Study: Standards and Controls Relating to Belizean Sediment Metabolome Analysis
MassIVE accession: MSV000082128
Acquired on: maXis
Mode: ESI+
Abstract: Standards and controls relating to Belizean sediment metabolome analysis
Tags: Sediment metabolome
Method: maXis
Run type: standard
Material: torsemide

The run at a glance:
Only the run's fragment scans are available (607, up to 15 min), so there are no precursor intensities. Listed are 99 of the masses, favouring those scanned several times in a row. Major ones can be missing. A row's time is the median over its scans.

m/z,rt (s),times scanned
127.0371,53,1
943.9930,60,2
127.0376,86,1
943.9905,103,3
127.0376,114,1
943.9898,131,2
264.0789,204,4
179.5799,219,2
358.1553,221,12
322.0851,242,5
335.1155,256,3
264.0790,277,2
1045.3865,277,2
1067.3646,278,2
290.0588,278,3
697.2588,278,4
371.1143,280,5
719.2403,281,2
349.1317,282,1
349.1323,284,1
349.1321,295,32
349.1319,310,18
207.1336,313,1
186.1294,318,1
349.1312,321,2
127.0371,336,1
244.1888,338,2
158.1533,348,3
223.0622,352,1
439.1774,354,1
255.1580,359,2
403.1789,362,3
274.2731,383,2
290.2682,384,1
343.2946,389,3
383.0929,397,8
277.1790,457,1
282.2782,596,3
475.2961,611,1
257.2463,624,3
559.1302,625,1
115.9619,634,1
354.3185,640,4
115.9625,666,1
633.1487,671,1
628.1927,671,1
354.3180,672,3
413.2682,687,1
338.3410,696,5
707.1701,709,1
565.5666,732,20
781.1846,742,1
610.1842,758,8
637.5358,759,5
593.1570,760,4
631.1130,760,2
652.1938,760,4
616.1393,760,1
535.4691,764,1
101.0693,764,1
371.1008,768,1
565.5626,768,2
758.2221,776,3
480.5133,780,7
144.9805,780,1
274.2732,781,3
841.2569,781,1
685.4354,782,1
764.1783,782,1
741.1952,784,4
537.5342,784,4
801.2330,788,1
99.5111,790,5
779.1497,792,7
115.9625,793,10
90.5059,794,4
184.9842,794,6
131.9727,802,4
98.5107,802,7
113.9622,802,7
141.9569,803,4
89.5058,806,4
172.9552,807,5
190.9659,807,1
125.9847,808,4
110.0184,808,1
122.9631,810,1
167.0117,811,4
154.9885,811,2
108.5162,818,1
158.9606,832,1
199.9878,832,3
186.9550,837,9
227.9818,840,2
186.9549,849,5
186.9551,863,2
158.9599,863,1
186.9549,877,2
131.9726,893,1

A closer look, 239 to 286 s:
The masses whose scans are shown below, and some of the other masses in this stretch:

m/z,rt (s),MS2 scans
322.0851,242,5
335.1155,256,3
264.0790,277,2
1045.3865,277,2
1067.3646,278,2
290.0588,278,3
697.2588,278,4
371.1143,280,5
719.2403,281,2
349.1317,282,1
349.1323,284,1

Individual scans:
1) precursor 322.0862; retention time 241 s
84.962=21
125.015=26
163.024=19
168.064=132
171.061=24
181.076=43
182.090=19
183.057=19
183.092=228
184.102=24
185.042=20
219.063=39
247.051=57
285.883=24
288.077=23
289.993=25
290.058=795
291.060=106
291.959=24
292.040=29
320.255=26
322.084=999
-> Neutral losses: CH4O to 290.058.

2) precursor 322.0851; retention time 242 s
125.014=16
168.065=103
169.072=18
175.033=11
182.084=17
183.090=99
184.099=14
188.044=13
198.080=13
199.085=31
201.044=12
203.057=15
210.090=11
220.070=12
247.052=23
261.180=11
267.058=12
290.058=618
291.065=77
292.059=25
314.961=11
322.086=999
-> Neutral losses: CH4O to 290.058. Ranked ion formulas (unconfirmed): C14H16N3O4S+, score 0.70. The first would be C14H15N3O4S as [M+H]+. Under C14H16N3O4S+: fragments: 290.058 C13H12N3O3S+, 199.085 C12H11N2O+, 183.090 C12H11N2+.

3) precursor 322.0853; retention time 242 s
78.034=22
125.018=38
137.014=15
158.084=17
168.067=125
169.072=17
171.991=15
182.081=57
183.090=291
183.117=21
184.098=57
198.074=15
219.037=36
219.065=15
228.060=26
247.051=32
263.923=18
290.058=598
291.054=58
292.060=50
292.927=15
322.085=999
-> Neutral losses: CH4O to 290.058. Ranked ion formulas (unconfirmed): C14H16N3O4S+, score 0.43.

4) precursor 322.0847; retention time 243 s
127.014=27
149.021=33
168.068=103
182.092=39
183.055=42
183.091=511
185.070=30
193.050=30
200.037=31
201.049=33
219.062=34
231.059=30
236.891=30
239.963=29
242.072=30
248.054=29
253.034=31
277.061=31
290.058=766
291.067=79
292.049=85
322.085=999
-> Neutral losses: CH4O to 290.058. Ranked ion formulas (unconfirmed): C14H16N3O4S+, score 0.69. The first would be C14H15N3O4S as [M+H]+. Under C14H16N3O4S+: fragments: 290.058 C13H12N3O3S+, 200.037 C8H10NO3S+, 183.091 C12H11N2+, 182.092 C8H12N3O2+.

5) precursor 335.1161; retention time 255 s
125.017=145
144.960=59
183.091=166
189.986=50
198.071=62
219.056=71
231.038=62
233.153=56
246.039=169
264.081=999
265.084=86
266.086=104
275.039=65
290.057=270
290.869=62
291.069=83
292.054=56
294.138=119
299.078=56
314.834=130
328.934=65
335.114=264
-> Tentative composition C15H19N4O3S+.

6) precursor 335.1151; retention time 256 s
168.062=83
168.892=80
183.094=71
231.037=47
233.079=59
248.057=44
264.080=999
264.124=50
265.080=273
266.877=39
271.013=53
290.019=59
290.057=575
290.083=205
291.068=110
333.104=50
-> [M+H]+ of C15H18N4O3S; best candidate, uncertain: 1-ethyl-3-[[4-(3-methylanilino)-3-pyridinyl]sulfonyl]urea, CCNC(=O)NS(=O)(=O)c1cnccc1Nc1cccc(C)c1. A better scan would help confirm this. (p = 0.60).
Peak assignments: 290.057: C13H12N3O3S+ (loss of C2H7N); 183.094: C9H15N2S+
Chance of each structure for C15H18N4O3S [M+H]+: 1-ethyl-3-[[4-(3-methylanilino)-3-pyridinyl]sulfonyl]urea, CCNC(=O)NS(=O)(=O)c1cnccc1Nc1cccc(C)c1 (0.60); not listed (0.40)

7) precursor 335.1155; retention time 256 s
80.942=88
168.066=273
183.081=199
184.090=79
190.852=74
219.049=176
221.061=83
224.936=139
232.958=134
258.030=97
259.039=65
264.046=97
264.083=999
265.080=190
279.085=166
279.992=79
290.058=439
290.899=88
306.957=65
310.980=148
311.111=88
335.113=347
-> Tentative composition C15H19N4O3S+. A better scan would help confirm this.

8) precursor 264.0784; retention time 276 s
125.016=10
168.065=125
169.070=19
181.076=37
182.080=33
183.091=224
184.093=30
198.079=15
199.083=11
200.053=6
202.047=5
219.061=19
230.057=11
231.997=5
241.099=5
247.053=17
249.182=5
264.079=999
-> Tentative composition C12H14N3O2S+. A better scan would help confirm this.

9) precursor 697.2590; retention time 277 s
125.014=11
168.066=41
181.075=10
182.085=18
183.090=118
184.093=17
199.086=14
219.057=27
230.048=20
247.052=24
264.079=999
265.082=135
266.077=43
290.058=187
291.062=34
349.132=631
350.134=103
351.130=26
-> [2M+H]+ of C16H20N4O3S; best candidate, uncertain: Torasemide, Cc1cccc(Nc2ccncc2S(=O)(=O)NC(=O)NC(C)C)c1. This ion alone may not settle the call. (p = 0.59)

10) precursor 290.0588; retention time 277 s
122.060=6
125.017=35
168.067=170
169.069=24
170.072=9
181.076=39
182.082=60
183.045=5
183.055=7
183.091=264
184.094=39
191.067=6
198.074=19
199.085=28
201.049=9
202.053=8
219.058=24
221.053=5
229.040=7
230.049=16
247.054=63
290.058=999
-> Tentative composition C13H12N3O3S+. (p = 0.61).
Peak assignments: 290.058: C13H12N3O3S+ precursor; 199.085: C12H11N2O+ (loss of CHNO2S); 183.091: C12H11N2+; 182.082: C12H10N2+•; 168.067: C11H8N2+•
Chance of each structure for C13H11N3O3S [M+H]+: Cc1cccc(N2C(=O)NS(=O)(=O)c3cnccc32)c1 (0.13); not listed (0.87)

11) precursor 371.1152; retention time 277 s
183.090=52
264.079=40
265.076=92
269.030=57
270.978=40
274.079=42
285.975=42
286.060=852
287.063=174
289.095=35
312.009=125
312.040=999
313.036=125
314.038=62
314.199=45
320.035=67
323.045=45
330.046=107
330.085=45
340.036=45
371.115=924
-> Comes out with scan 9, and the two masses fit one molecule, C16H20N4O3S, as [2M+H]+ there and [M+Na]+ here. Without that clue: Neutral losses: C3H9N to 312.040. Ranked ion formulas (unconfirmed): C19H20N2O4P+, score 0.21.

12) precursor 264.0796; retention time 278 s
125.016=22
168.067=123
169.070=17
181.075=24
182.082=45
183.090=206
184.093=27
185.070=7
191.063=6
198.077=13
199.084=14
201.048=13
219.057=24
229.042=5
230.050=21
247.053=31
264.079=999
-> Tentative composition C12H14N3O2S+. (p = 0.78). Likely class: Pyridines and derivatives.
Peak assignments: 264.079: C12H14N3O2S+ precursor; 230.050: C12H10N2OS+•; 219.057: C11H11N2OS+ (loss of CH3NO); 199.084: C12H11N2O+ (loss of H3NOS); 183.090: C12H11N2+ (loss of H3NO2S); 182.082: C12H10N2+•; 181.075: C12H9N2+; 168.067: C11H8N2+•; 125.016: C5H5N2S+

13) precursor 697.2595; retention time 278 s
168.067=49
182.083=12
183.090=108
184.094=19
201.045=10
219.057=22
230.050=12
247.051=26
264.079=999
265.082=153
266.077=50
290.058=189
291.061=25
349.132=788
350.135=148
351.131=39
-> [2M+H]+ of C16H20N4O3S; best candidate, uncertain: Torasemide, Cc1cccc(Nc2ccncc2S(=O)(=O)NC(=O)NC(C)C)c1. This ion alone may not settle the call. (p = 0.63)

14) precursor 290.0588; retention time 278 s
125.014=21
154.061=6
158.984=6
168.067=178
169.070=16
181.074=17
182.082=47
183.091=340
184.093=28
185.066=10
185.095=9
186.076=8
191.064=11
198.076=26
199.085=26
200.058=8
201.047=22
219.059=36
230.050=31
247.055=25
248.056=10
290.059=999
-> Tentative composition C13H12N3O3S+. (p = 0.61).
Peak assignments: 290.059: C13H12N3O3S+ precursor; 201.047: C11H9N2S+ (loss of C2H3NO3); 199.085: C12H11N2O+ (loss of CHNO2S); 183.091: C12H11N2+; 182.082: C12H10N2+•; 181.074: C12H9N2+; 168.067: C11H8N2+•
Chance of each structure for C13H11N3O3S [M+H]+: Cc1cccc(N2C(=O)NS(=O)(=O)c3cnccc32)c1 (0.13); not listed (0.87)

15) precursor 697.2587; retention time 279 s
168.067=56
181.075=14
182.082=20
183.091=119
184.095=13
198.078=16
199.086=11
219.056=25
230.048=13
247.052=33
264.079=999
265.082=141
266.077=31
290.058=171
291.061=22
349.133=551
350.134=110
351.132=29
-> [2M+H]+ of C16H20N4O3S; best candidate, uncertain: Torasemide, Cc1cccc(Nc2ccncc2S(=O)(=O)NC(=O)NC(C)C)c1. This ion alone may not settle the call. (p = 0.64).
Peak assignments: 183.091: C12H11N2+; 168.067: C5H14NO3S+

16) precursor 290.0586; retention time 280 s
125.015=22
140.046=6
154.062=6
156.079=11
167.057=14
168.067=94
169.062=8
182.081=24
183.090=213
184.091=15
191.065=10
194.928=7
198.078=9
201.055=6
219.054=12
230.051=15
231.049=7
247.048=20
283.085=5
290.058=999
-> Tentative composition C13H12N3O3S+. Possibly formed in the source. (p = 0.61).
Peak assignments: 290.058: C13H12N3O3S+ precursor; 183.090: C12H11N2+; 168.067: C11H8N2+•; 156.079: C11H10N+

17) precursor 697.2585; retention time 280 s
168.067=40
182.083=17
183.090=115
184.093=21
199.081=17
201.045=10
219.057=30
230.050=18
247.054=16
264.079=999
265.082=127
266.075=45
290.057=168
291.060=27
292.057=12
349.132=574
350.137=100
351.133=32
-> [2M+H]+ of C16H20N4O3S; best candidate, uncertain: Torasemide, Cc1cccc(Nc2ccncc2S(=O)(=O)NC(=O)NC(C)C)c1. This ion alone may not settle the call. (p = 0.65).
Peak assignments: 266.075: C11H12N3O5+

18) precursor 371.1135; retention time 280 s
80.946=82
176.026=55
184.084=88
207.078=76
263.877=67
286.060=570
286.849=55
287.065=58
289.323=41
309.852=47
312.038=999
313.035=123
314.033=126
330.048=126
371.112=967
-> Elutes with scan 9, and the two masses fit one molecule, C16H20N4O3S, as [2M+H]+ there and [M+Na]+ here. [M+Na]+ of C16H20N4O3S, probably Torasemide, Cc1cccc(Nc2ccncc2S(=O)(=O)NC(=O)NC(C)C)c1. (p = 0.79). Likely class: Pyridines and derivatives.
Peak assignments: 371.112: C16H20N4NaO3S+ precursor; 313.035: C12H10N4NaO3S+ (loss of C4H10); 312.038: C13H11N3NaO3S+ (loss of C3H9N); 286.060: C12H13N3NaO2S+ (loss of C4H7NO); 184.084: C9H11N3Na+; 176.026: C8H6N3S+
Chance of each structure for C16H20N4O3S [M+Na]+: Torasemide, Cc1cccc(Nc2ccncc2S(=O)(=O)NC(=O)NC(C)C)c1 (0.79); CC(C)NC(=O)NC(=O)COc1ncnc2sc3c(c12)CCCC3 (0.06); not listed (0.15)

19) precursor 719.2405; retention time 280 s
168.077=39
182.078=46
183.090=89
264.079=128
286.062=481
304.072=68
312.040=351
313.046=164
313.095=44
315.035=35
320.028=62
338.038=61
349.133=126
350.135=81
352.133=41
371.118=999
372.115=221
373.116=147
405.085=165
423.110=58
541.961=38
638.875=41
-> Elutes with scan 18, and together they fit one molecule, C16H20N4O3S, as [M+Na]+ there and [2M+Na]+ here. [2M+Na]+ of C16H20N4O3S, probably Torasemide, Cc1cccc(Nc2ccncc2S(=O)(=O)NC(=O)NC(C)C)c1. This ion alone may not settle the call. (p = 0.80)

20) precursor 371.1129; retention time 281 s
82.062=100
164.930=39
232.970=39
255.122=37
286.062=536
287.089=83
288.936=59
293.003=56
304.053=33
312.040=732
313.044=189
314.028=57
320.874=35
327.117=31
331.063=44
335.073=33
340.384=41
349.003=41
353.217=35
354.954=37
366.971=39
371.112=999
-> Appears at about the same time as scan 9, and together they fit one molecule, C16H20N4O3S, as [2M+H]+ there and [M+Na]+ here. Best structure, with high confidence: Torasemide, Cc1cccc(Nc2ccncc2S(=O)(=O)NC(=O)NC(C)C)c1 (C16H20N4O3S, [M+Na]+). (p = 0.93). Likely class: Pyridines and derivatives. This ion alone may not settle the call.
Peak assignments: 371.112: C16H20N4NaO3S+ precursor; 312.040: C13H11N3NaO3S+ (loss of C3H9N); 286.062: C14H12N3O2S+; 255.122: C14H15N4O+; 82.062: C3H9NNa+

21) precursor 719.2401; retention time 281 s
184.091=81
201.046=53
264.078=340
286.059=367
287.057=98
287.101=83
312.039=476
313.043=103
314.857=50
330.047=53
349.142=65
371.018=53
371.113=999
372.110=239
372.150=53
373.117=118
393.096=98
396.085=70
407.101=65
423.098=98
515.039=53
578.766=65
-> Elutes with scan 18, and together they fit one molecule, C16H20N4O3S, as [M+Na]+ there and [2M+Na]+ here. So this ion is probably C32H40N8NaO6S2+.

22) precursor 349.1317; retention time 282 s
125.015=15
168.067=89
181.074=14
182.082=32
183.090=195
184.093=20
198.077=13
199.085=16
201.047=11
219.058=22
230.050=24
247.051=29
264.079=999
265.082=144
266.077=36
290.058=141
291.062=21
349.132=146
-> Comes out with scan 18, and together they fit one molecule, C16H20N4O3S, as [M+Na]+ there and [M+H]+ here. C16H20N4O3S, seen as [M+H]+. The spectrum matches Torasemide, Cc1cccc(Nc2ccncc2S(=O)(=O)NC(=O)NC(C)C)c1 (MSI level 2). Compound class: Organoheterocyclic compounds > Pyridines and derivatives.
Peak assignments: 349.132: C16H21N4O3S+ precursor; 290.058: C13H12N3O3S+ (*C(=O)NS(=O)(=O)c1cnccc1Nc1cccc(C)c1); 264.079: C12H14N3O2S+ (*NS(=O)(=O)c1cnccc1Nc1cccc(C)c1); 247.051: C12H11N2O2S+ (*S(=O)(=O)c1cnccc1Nc1cccc(C)c1); 219.058: C11H11N2OS+; 201.047: C11H9N2S+; 125.015: C5H5N2S+

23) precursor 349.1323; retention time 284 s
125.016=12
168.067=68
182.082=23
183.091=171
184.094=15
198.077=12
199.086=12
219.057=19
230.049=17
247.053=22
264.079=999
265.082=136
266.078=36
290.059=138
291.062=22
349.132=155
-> Comes out with scan 18, and together they fit one molecule, C16H20N4O3S, as [M+Na]+ there and [M+H]+ here. Torasemide, C16H20N4O3S, [M+H]+, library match (level 2). SMILES C(C)(C)NC(=O)NS(=O)(=O)c1cnccc1Nc1cccc(C)c1. Compound class: Organoheterocyclic compounds / Pyridines and derivatives.
Peak assignments: 349.132: C16H21N4O3S+ precursor; 290.059: C13H12N3O3S+ (*C(=O)NS(=O)(=O)c1cnccc1Nc1cccc(C)c1); 264.079: C12H14N3O2S+ (*NS(=O)(=O)c1cnccc1Nc1cccc(C)c1); 219.057: C11H11N2OS+; 199.086: C12H11N2O+; 125.016: C5H5N2S+

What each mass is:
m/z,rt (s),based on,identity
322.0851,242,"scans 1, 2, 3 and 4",not assigned
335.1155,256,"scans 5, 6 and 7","tentatively 1-ethyl-3-[[4-(3-methylanilino)-3-pyridinyl]sulfonyl]urea, C15H18N4O3S [M+H]+"
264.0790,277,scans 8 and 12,tentatively C12H14N3O2S+
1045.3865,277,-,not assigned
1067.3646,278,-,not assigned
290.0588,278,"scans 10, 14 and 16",tentatively C13H12N3O3S+
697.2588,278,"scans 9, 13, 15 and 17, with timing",probably [2M+H]+ of the molecule that gives 349.1317 (putatively Torasemide)
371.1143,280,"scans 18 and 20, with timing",probably [M+Na]+ of the molecule that gives 349.1317 (putatively Torasemide)
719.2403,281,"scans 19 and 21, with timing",probably [2M+Na]+ of the molecule that gives 349.1317 (putatively Torasemide)
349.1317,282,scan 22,"putatively Torasemide, C16H20N4O3S [M+H]+"
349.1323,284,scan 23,"putatively Torasemide, C16H20N4O3S [M+H]+"

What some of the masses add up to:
- At 282 s, 4 masses probably come from one molecule, putatively Torasemide (C16H20N4O3S): 349.1317 [M+H]+, 371.1143 [M+Na]+, 697.2588 [2M+H]+ and 719.2403 [2M+Na]+.